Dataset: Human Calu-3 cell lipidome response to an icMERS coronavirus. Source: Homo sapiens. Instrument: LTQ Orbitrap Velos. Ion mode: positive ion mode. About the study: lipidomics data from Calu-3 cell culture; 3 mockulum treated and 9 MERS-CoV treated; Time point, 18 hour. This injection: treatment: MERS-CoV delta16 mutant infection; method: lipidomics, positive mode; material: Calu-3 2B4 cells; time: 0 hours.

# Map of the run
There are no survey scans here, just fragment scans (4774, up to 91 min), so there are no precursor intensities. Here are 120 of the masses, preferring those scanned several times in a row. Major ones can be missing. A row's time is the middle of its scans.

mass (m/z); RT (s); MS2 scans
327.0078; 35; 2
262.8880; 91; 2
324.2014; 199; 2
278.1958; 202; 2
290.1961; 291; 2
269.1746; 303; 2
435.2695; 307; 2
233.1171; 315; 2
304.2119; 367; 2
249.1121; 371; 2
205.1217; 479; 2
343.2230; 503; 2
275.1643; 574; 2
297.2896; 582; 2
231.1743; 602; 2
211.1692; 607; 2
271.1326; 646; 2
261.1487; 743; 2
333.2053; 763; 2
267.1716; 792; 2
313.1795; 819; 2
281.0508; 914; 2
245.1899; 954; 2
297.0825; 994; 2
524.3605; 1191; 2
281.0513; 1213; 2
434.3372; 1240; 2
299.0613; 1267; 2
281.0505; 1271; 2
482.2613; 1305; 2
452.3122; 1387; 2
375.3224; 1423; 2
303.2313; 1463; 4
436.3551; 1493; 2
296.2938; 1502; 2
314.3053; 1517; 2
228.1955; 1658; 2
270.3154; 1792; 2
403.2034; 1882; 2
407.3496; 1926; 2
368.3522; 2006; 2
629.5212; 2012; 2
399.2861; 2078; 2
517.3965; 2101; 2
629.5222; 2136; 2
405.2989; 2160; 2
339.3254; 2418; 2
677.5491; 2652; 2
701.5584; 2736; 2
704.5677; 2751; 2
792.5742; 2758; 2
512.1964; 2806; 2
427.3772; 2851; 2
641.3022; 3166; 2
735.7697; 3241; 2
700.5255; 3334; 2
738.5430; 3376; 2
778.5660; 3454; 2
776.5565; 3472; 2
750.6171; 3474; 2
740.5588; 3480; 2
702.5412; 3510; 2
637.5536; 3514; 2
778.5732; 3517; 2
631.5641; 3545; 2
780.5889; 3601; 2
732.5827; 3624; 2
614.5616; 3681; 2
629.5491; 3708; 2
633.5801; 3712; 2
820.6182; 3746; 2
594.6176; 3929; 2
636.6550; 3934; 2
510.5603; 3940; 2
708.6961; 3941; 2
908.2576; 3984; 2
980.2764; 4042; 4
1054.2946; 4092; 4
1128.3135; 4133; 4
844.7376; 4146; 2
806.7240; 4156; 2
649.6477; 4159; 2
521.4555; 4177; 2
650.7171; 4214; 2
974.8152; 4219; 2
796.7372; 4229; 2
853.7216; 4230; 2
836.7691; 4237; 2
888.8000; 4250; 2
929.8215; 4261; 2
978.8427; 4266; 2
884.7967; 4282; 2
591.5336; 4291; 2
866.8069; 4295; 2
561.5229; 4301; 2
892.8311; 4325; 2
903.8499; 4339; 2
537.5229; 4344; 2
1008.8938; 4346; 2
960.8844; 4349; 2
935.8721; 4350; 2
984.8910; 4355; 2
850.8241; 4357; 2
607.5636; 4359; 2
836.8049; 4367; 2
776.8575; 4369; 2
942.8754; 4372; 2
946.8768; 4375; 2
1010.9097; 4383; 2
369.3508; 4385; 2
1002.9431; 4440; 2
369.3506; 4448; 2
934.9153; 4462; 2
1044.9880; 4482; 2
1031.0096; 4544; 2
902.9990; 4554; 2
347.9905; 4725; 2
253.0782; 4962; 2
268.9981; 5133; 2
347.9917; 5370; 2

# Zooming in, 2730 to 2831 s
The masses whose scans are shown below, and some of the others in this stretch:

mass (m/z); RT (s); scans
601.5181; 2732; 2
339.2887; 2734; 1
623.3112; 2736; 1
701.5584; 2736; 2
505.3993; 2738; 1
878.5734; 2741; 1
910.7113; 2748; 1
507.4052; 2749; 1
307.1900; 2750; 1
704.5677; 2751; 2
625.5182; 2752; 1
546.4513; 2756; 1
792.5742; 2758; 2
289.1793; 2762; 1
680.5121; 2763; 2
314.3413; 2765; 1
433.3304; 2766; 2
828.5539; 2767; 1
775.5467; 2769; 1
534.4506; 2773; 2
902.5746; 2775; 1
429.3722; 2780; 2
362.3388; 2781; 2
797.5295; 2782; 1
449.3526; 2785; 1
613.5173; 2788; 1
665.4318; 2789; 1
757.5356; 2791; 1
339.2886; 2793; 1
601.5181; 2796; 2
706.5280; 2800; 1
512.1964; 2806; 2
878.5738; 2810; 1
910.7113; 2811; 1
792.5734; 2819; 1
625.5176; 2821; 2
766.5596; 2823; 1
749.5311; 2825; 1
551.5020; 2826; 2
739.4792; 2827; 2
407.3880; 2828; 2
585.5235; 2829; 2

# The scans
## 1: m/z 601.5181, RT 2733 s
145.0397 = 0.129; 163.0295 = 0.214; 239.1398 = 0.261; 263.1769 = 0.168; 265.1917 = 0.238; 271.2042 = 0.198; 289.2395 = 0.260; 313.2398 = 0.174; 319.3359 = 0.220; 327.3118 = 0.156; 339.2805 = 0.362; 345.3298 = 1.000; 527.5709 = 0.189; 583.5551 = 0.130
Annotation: Ion formula C39H69O4+; adduct and structure open. This scan alone may not settle the call. Some main peaks are unassigned, so the spectrum may be mixed.

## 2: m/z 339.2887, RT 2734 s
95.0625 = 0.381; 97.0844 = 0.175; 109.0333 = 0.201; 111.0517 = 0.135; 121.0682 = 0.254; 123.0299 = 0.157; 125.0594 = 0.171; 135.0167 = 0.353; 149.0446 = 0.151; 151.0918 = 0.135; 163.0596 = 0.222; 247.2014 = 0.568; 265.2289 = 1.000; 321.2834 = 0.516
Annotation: By mass alone: 125.0594 C7H9O2+. No confident formula. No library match.

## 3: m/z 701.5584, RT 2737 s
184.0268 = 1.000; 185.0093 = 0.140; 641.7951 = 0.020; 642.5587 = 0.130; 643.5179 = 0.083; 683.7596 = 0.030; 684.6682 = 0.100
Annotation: Ion formula C39H78N2O6P+; adduct and structure open. This scan alone may not settle the call.

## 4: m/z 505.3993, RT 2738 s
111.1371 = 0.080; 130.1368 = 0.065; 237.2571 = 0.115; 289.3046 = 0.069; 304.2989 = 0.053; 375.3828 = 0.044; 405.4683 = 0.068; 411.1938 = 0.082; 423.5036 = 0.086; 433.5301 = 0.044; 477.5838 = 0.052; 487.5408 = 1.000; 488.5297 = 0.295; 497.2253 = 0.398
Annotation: Tentative composition C30H53N2O4+. This scan alone may not settle the call. Some main peaks are unassigned, so the spectrum may be mixed.

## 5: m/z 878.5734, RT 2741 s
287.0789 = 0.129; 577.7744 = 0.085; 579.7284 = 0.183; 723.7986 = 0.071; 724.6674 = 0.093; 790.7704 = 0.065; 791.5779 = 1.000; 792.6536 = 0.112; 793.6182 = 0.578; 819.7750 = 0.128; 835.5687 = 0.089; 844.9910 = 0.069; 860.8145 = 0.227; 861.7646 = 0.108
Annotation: Tentative composition C45H85NO13P+. Some main peaks are unassigned, so the spectrum may be mixed.

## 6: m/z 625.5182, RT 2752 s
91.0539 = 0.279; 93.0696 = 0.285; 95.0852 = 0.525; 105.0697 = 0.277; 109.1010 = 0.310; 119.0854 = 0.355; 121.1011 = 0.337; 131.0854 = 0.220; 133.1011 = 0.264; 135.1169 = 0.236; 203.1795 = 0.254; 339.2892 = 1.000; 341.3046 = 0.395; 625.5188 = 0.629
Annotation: Tentative composition C41H69O4+.
Peaks:
  91.0539 = C7H7+
  93.0696 = C7H9+
  95.0852 = C7H11+
  105.0697 = C8H9+
  109.1010 = C8H13+
  119.0854 = C9H11+
  121.1011 = C9H13+
  131.0854 = C10H11+
  133.1011 = C10H13+
  135.1169 = C10H15+
  203.1795 = C15H23+
  339.2892 = C21H39O3+
  341.3046 = C21H41O3+
  625.5188 = precursor

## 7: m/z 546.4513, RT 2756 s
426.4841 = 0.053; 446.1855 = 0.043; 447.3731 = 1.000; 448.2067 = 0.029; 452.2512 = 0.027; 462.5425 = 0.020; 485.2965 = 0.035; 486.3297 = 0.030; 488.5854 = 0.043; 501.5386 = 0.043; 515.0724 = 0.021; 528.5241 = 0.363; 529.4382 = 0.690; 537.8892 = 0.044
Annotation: Tentative composition C34H60NO4+. This scan alone may not settle the call.

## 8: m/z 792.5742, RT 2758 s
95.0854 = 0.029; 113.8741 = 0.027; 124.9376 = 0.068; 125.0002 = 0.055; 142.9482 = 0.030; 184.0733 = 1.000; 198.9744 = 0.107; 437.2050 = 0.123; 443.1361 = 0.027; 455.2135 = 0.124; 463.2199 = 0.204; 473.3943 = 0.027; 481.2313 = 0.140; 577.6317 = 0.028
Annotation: Likely formula C42H82NO10P ([M+H]+, ion C42H83NO10P+). Class: Glycerophospholipids.
Peaks:
  125.0002 = C2H6O4P+
  184.0733 = C5H15NO4P+

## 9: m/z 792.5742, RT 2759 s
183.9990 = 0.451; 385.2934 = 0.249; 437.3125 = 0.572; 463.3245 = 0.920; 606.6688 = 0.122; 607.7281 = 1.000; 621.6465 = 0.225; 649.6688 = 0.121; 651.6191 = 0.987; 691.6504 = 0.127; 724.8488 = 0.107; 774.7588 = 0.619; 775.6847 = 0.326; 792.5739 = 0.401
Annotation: Tentative composition C42H83NO10P+.

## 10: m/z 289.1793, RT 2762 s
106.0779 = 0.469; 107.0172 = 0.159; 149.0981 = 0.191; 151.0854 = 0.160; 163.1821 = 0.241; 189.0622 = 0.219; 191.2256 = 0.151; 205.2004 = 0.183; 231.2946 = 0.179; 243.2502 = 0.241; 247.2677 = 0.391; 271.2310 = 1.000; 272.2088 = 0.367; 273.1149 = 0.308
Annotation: Tentative composition C18H25O3+. Some main peaks are unassigned, so the spectrum may be mixed.

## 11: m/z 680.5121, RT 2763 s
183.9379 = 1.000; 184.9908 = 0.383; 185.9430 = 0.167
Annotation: Likely inorganic or metal-containing ion.

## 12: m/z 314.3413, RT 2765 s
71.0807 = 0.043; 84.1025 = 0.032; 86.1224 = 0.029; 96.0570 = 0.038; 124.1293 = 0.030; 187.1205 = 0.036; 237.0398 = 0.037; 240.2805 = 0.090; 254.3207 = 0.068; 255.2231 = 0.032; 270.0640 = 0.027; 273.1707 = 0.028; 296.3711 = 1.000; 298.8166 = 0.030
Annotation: Tentative composition C20H44NO+.

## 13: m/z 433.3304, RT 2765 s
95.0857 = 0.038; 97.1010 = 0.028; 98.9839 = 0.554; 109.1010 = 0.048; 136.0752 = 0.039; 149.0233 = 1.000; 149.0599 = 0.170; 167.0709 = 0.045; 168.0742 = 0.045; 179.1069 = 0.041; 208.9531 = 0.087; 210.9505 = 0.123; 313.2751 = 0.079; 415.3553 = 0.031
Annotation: Tentative composition C27H45O4+.
Possible structures for C27H44O4 [M+H]+ (probability):
  0.16 2-O-decyl 1-O-nonyl benzene-1,2-dicarboxylate, CCCCCCCCCCOC(=O)c1ccccc1C(=O)OCCCCCCCCC
  0.84 not listed
Peaks:
  109.1010 = C8H13+
  149.0233 = C8H5O3+
  149.0599 = C9H9O2+
  167.0709 = C9H11O3+
  179.1069 = C11H15O2+

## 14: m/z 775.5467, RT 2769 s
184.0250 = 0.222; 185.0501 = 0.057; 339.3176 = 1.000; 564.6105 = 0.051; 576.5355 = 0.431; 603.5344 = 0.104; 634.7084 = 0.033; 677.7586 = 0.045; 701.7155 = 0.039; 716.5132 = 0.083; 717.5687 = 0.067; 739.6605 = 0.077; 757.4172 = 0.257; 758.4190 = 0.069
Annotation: Tentative composition C42H80O10P+.
Peaks:
  603.5344 = C39H71O4+

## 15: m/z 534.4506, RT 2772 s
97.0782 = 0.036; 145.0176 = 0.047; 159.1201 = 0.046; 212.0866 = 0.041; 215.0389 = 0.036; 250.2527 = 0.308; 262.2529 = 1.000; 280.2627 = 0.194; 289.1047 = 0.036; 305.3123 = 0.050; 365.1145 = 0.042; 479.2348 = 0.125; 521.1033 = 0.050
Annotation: Ion formula C33H60NO4+; adduct and structure open. This scan alone may not settle the call.
Peaks:
  250.2527 = C17H32N+
  262.2529 = C18H32N+
  280.2627 = C18H34NO+

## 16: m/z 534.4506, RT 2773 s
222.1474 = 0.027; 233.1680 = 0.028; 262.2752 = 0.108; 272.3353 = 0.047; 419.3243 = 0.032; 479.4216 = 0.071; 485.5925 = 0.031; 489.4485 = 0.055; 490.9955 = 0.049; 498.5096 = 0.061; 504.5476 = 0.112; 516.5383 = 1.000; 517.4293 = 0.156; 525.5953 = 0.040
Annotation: Ion formula C33H60NO4+; adduct and structure open. This scan alone may not settle the call. Some main peaks are unassigned, so the spectrum may be mixed.

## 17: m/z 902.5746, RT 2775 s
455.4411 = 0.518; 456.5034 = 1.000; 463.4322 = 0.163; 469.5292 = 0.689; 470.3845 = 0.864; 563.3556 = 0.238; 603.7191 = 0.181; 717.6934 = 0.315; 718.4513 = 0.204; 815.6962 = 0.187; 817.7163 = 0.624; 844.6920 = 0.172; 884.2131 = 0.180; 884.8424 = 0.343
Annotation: Tentative composition C47H85NO13P+. Some main peaks are unassigned, so the spectrum may be mixed.

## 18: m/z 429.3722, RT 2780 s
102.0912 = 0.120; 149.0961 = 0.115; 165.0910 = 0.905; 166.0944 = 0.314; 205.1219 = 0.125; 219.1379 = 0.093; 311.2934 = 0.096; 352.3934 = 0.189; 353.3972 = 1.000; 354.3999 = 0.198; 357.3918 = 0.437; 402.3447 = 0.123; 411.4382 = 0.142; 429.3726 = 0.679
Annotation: Ion formula C29H49O2+; adduct and structure open.

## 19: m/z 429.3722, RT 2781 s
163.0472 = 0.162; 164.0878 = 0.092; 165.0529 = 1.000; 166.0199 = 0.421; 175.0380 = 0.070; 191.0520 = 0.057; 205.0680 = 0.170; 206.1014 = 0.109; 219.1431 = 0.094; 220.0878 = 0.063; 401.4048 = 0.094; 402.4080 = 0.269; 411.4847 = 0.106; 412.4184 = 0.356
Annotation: Ion formula C29H49O2+; adduct and structure open. This scan alone may not settle the call. Some main peaks are unassigned, so the spectrum may be mixed.

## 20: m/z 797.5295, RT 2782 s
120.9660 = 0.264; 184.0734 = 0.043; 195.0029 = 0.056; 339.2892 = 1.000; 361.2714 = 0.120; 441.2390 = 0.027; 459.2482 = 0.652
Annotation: Tentative composition C42H79NaO10P+.
Peaks:
  195.0029 = C3H9NaO6P+
  339.2892 = C21H39O3+
  361.2714 = C21H38NaO3+
  459.2482 = C21H41NaO7P+

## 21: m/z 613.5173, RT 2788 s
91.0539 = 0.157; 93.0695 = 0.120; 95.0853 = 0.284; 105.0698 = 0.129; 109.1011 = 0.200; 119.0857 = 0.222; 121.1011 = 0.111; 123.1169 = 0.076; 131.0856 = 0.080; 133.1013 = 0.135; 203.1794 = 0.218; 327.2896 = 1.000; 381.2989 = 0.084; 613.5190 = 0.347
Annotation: Tentative composition C40H69O4+.
Peaks:
  91.0539 = C7H7+
  93.0695 = C7H9+
  95.0853 = C7H11+
  105.0698 = C8H9+
  109.1011 = C8H13+
  119.0857 = C9H11+
  121.1011 = C9H13+
  123.1169 = C9H15+
  131.0856 = C10H11+
  133.1013 = C10H13+
  203.1794 = C15H23+
  327.2896 = C20H39O3+
  381.2989 = C23H41O4+
  613.5190 = precursor

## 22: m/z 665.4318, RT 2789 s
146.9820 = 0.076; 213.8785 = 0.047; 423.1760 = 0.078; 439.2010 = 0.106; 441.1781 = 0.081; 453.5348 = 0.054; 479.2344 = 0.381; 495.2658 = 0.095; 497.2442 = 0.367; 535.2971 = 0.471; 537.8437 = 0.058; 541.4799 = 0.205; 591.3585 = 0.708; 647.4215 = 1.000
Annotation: Losses from the precursor: H2O to 647.4215. Ranked ion formulas (unconfirmed): C43H57N2O4+, score 0.29. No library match.

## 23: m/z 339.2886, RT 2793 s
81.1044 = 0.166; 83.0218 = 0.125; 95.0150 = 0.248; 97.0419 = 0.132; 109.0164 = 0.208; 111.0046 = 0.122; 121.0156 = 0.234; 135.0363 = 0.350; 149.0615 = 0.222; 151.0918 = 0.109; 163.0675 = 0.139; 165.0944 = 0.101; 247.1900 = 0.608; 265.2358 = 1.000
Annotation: Tentative composition C21H39O3+. This scan alone may not settle the call. Some main peaks are unassigned, so the spectrum may be mixed.

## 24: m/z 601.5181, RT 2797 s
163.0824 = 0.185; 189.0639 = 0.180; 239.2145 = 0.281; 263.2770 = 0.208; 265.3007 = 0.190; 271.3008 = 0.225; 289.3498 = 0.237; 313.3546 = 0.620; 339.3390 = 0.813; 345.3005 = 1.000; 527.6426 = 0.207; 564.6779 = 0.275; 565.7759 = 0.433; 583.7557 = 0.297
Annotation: Tentative composition C39H69O4+.

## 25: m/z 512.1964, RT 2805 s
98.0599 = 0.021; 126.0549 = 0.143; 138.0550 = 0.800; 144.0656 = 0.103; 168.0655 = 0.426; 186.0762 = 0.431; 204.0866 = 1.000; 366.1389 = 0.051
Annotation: [M+H-H2O]+ of C20H35NO15; a weak lead is globo-H, CC(=O)NC1C(O)OC(CO)C(O)C1OC1OC(CO)C(O)C(O)C1OC1OC(C)C(O)C(O)C1O or something close to it. Class: Organooxygen compounds.
Possible structures for C20H35NO15 [M+H-H2O]+ (probability):
  0.31 globo-H, CC(=O)NC1C(O)OC(CO)C(O)C1OC1OC(CO)C(O)C(O)C1OC1OC(C)C(O)C(O)C1O
  0.08 Glycan Le-X Trisaccharide, CC(=O)NC1C(O)OC(CO)C(OC2OC(CO)C(O)C(O)C2O)C1OC1OC(C)C(O)C(O)C1O
  0.06 Glycan Le-A Trisaccharide, CC(=O)NC1C(O)OC(CO)C(OC2OC(C)C(O)C(O)C2O)C1OC1OC(CO)C(O)C(O)C1O
  0.55 not listed
Peaks:
  126.0549 = C6H8NO2+
  138.0550 = C7H8NO2+
  144.0656 = C6H10NO3+
  168.0655 = C8H10NO3+
  186.0762 = C8H12NO4+
  204.0866 = C8H14NO5+
  366.1389 = C14H24NO10+

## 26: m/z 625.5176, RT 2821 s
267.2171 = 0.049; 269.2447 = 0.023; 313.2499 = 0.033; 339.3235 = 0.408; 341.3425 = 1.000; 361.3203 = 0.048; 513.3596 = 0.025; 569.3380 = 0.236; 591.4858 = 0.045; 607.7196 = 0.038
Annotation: Tentative composition C41H69O4+.
Peaks:
  341.3425 = C22H45O2+

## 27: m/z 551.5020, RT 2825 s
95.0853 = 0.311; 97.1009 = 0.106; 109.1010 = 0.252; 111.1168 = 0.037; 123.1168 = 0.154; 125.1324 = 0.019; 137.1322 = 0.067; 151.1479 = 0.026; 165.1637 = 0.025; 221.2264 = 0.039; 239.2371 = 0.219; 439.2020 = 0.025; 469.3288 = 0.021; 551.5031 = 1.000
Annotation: Ion formula C35H67O4+; adduct and structure open. Class: Glycerolipids.
Peaks:
  95.0853 = C7H11+
  97.1009 = C7H13+
  109.1010 = C8H13+
  111.1168 = C8H15+
  123.1168 = C9H15+
  125.1324 = C9H17+
  137.1322 = C10H17+
  151.1479 = C11H19+
  165.1637 = C12H21+
  221.2264 = C16H29+
  239.2371 = C16H31O+
  551.5031 = precursor

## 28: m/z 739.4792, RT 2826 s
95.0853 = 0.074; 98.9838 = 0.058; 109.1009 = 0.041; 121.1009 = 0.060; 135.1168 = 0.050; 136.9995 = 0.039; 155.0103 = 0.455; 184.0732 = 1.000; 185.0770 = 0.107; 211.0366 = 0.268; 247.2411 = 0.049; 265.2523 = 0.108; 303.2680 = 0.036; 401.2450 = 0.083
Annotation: By mass alone: 121.1009 C9H13+, 95.0853 C7H11+. No confident formula. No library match.

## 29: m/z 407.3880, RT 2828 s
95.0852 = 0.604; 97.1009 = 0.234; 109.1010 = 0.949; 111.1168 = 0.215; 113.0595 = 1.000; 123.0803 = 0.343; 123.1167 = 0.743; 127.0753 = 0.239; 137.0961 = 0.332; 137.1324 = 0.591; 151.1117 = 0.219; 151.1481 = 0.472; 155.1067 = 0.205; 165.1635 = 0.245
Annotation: Ion formula C27H51O2+; adduct and structure open.
Peaks:
  95.0852 = C7H11+
  97.1009 = C7H13+
  109.1010 = C8H13+
  111.1168 = C8H15+
  113.0595 = C6H9O2+
  123.0803 = C8H11O+
  123.1167 = C9H15+
  127.0753 = C7H11O2+
  137.0961 = C9H13O+
  137.1324 = C10H17+
  151.1117 = C10H15O+
  151.1481 = C11H19+
  155.1067 = C9H15O2+
  165.1635 = C12H21+

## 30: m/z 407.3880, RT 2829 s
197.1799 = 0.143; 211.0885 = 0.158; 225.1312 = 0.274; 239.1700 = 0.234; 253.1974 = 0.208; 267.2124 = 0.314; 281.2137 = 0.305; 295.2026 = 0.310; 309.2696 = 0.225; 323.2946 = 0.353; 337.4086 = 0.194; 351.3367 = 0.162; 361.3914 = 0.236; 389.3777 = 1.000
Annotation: Probably FA 27:2, C27H50O2, as [M+H]+. Some main peaks are unassigned, so the spectrum may be mixed.

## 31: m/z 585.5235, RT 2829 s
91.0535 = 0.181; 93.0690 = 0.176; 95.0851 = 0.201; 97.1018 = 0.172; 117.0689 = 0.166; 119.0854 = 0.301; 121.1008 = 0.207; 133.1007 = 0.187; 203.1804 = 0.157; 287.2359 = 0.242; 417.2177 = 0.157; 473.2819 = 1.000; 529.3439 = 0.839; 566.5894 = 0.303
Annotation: By mass alone: 133.1007 C10H13+, 121.1008 C9H13+, 119.0854 C9H11+, 97.1018 C7H13+, 95.0851 C7H11+, 91.0535 C7H7+. Often a marker: 91.0535 (benzyl or tropylium); isomers are possible. No confident formula. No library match.

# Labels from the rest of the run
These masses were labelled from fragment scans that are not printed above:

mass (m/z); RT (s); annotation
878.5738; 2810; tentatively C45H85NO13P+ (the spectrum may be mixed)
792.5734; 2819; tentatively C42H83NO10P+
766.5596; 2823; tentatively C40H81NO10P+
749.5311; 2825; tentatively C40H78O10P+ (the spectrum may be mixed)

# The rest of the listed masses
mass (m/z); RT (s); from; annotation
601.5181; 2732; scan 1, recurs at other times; probably C39H69O4+ (the spectrum may be mixed) (perhaps background, or a peak's tail)
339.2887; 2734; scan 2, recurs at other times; not assigned (perhaps background, or a peak's tail)
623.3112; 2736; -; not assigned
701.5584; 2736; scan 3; probably C39H78N2O6P+
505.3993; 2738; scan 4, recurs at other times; tentatively C30H53N2O4+ (the spectrum may be mixed) (perhaps background, or a peak's tail)
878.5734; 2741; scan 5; tentatively C45H85NO13P+ (the spectrum may be mixed)
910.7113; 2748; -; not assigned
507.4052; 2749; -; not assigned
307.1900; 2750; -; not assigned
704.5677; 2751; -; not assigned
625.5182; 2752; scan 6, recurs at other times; tentatively C41H69O4+ (perhaps background, or a peak's tail)
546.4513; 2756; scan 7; tentatively C34H60NO4+
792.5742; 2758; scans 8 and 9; probably C42H82NO10P [M+H]+
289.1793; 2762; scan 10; tentatively C18H25O3+ (the spectrum may be mixed)
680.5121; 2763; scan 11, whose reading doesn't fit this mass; not assigned
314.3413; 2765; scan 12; tentatively C20H44NO+
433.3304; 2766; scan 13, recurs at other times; tentatively C27H45O4+ (perhaps background, or a peak's tail)
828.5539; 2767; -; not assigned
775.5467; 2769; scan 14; tentatively C42H80O10P+
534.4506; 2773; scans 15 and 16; probably C33H60NO4+
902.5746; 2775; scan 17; tentatively C47H85NO13P+ (the spectrum may be mixed)
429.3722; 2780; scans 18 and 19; probably C29H49O2+
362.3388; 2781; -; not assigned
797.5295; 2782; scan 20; tentatively C42H79NaO10P+
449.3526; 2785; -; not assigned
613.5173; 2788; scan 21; tentatively C40H69O4+
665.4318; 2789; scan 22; not assigned
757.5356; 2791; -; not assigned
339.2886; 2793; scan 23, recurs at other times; tentatively C21H39O3+ (the spectrum may be mixed) (perhaps background, or a peak's tail)
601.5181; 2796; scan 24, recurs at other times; tentatively C39H69O4+ (perhaps background, or a peak's tail)
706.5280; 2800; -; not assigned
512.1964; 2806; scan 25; tentatively globo-H or an isomer, C20H35NO15 [M+H-H2O]+
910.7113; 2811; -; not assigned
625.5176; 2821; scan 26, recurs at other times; tentatively C41H69O4+ (perhaps background, or a peak's tail)
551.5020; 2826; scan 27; C35H67O4+
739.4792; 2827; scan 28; not assigned
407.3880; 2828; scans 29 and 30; likely FA 27:2, C27H50O2 [M+H]+ (the spectrum may be mixed)
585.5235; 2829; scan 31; not assigned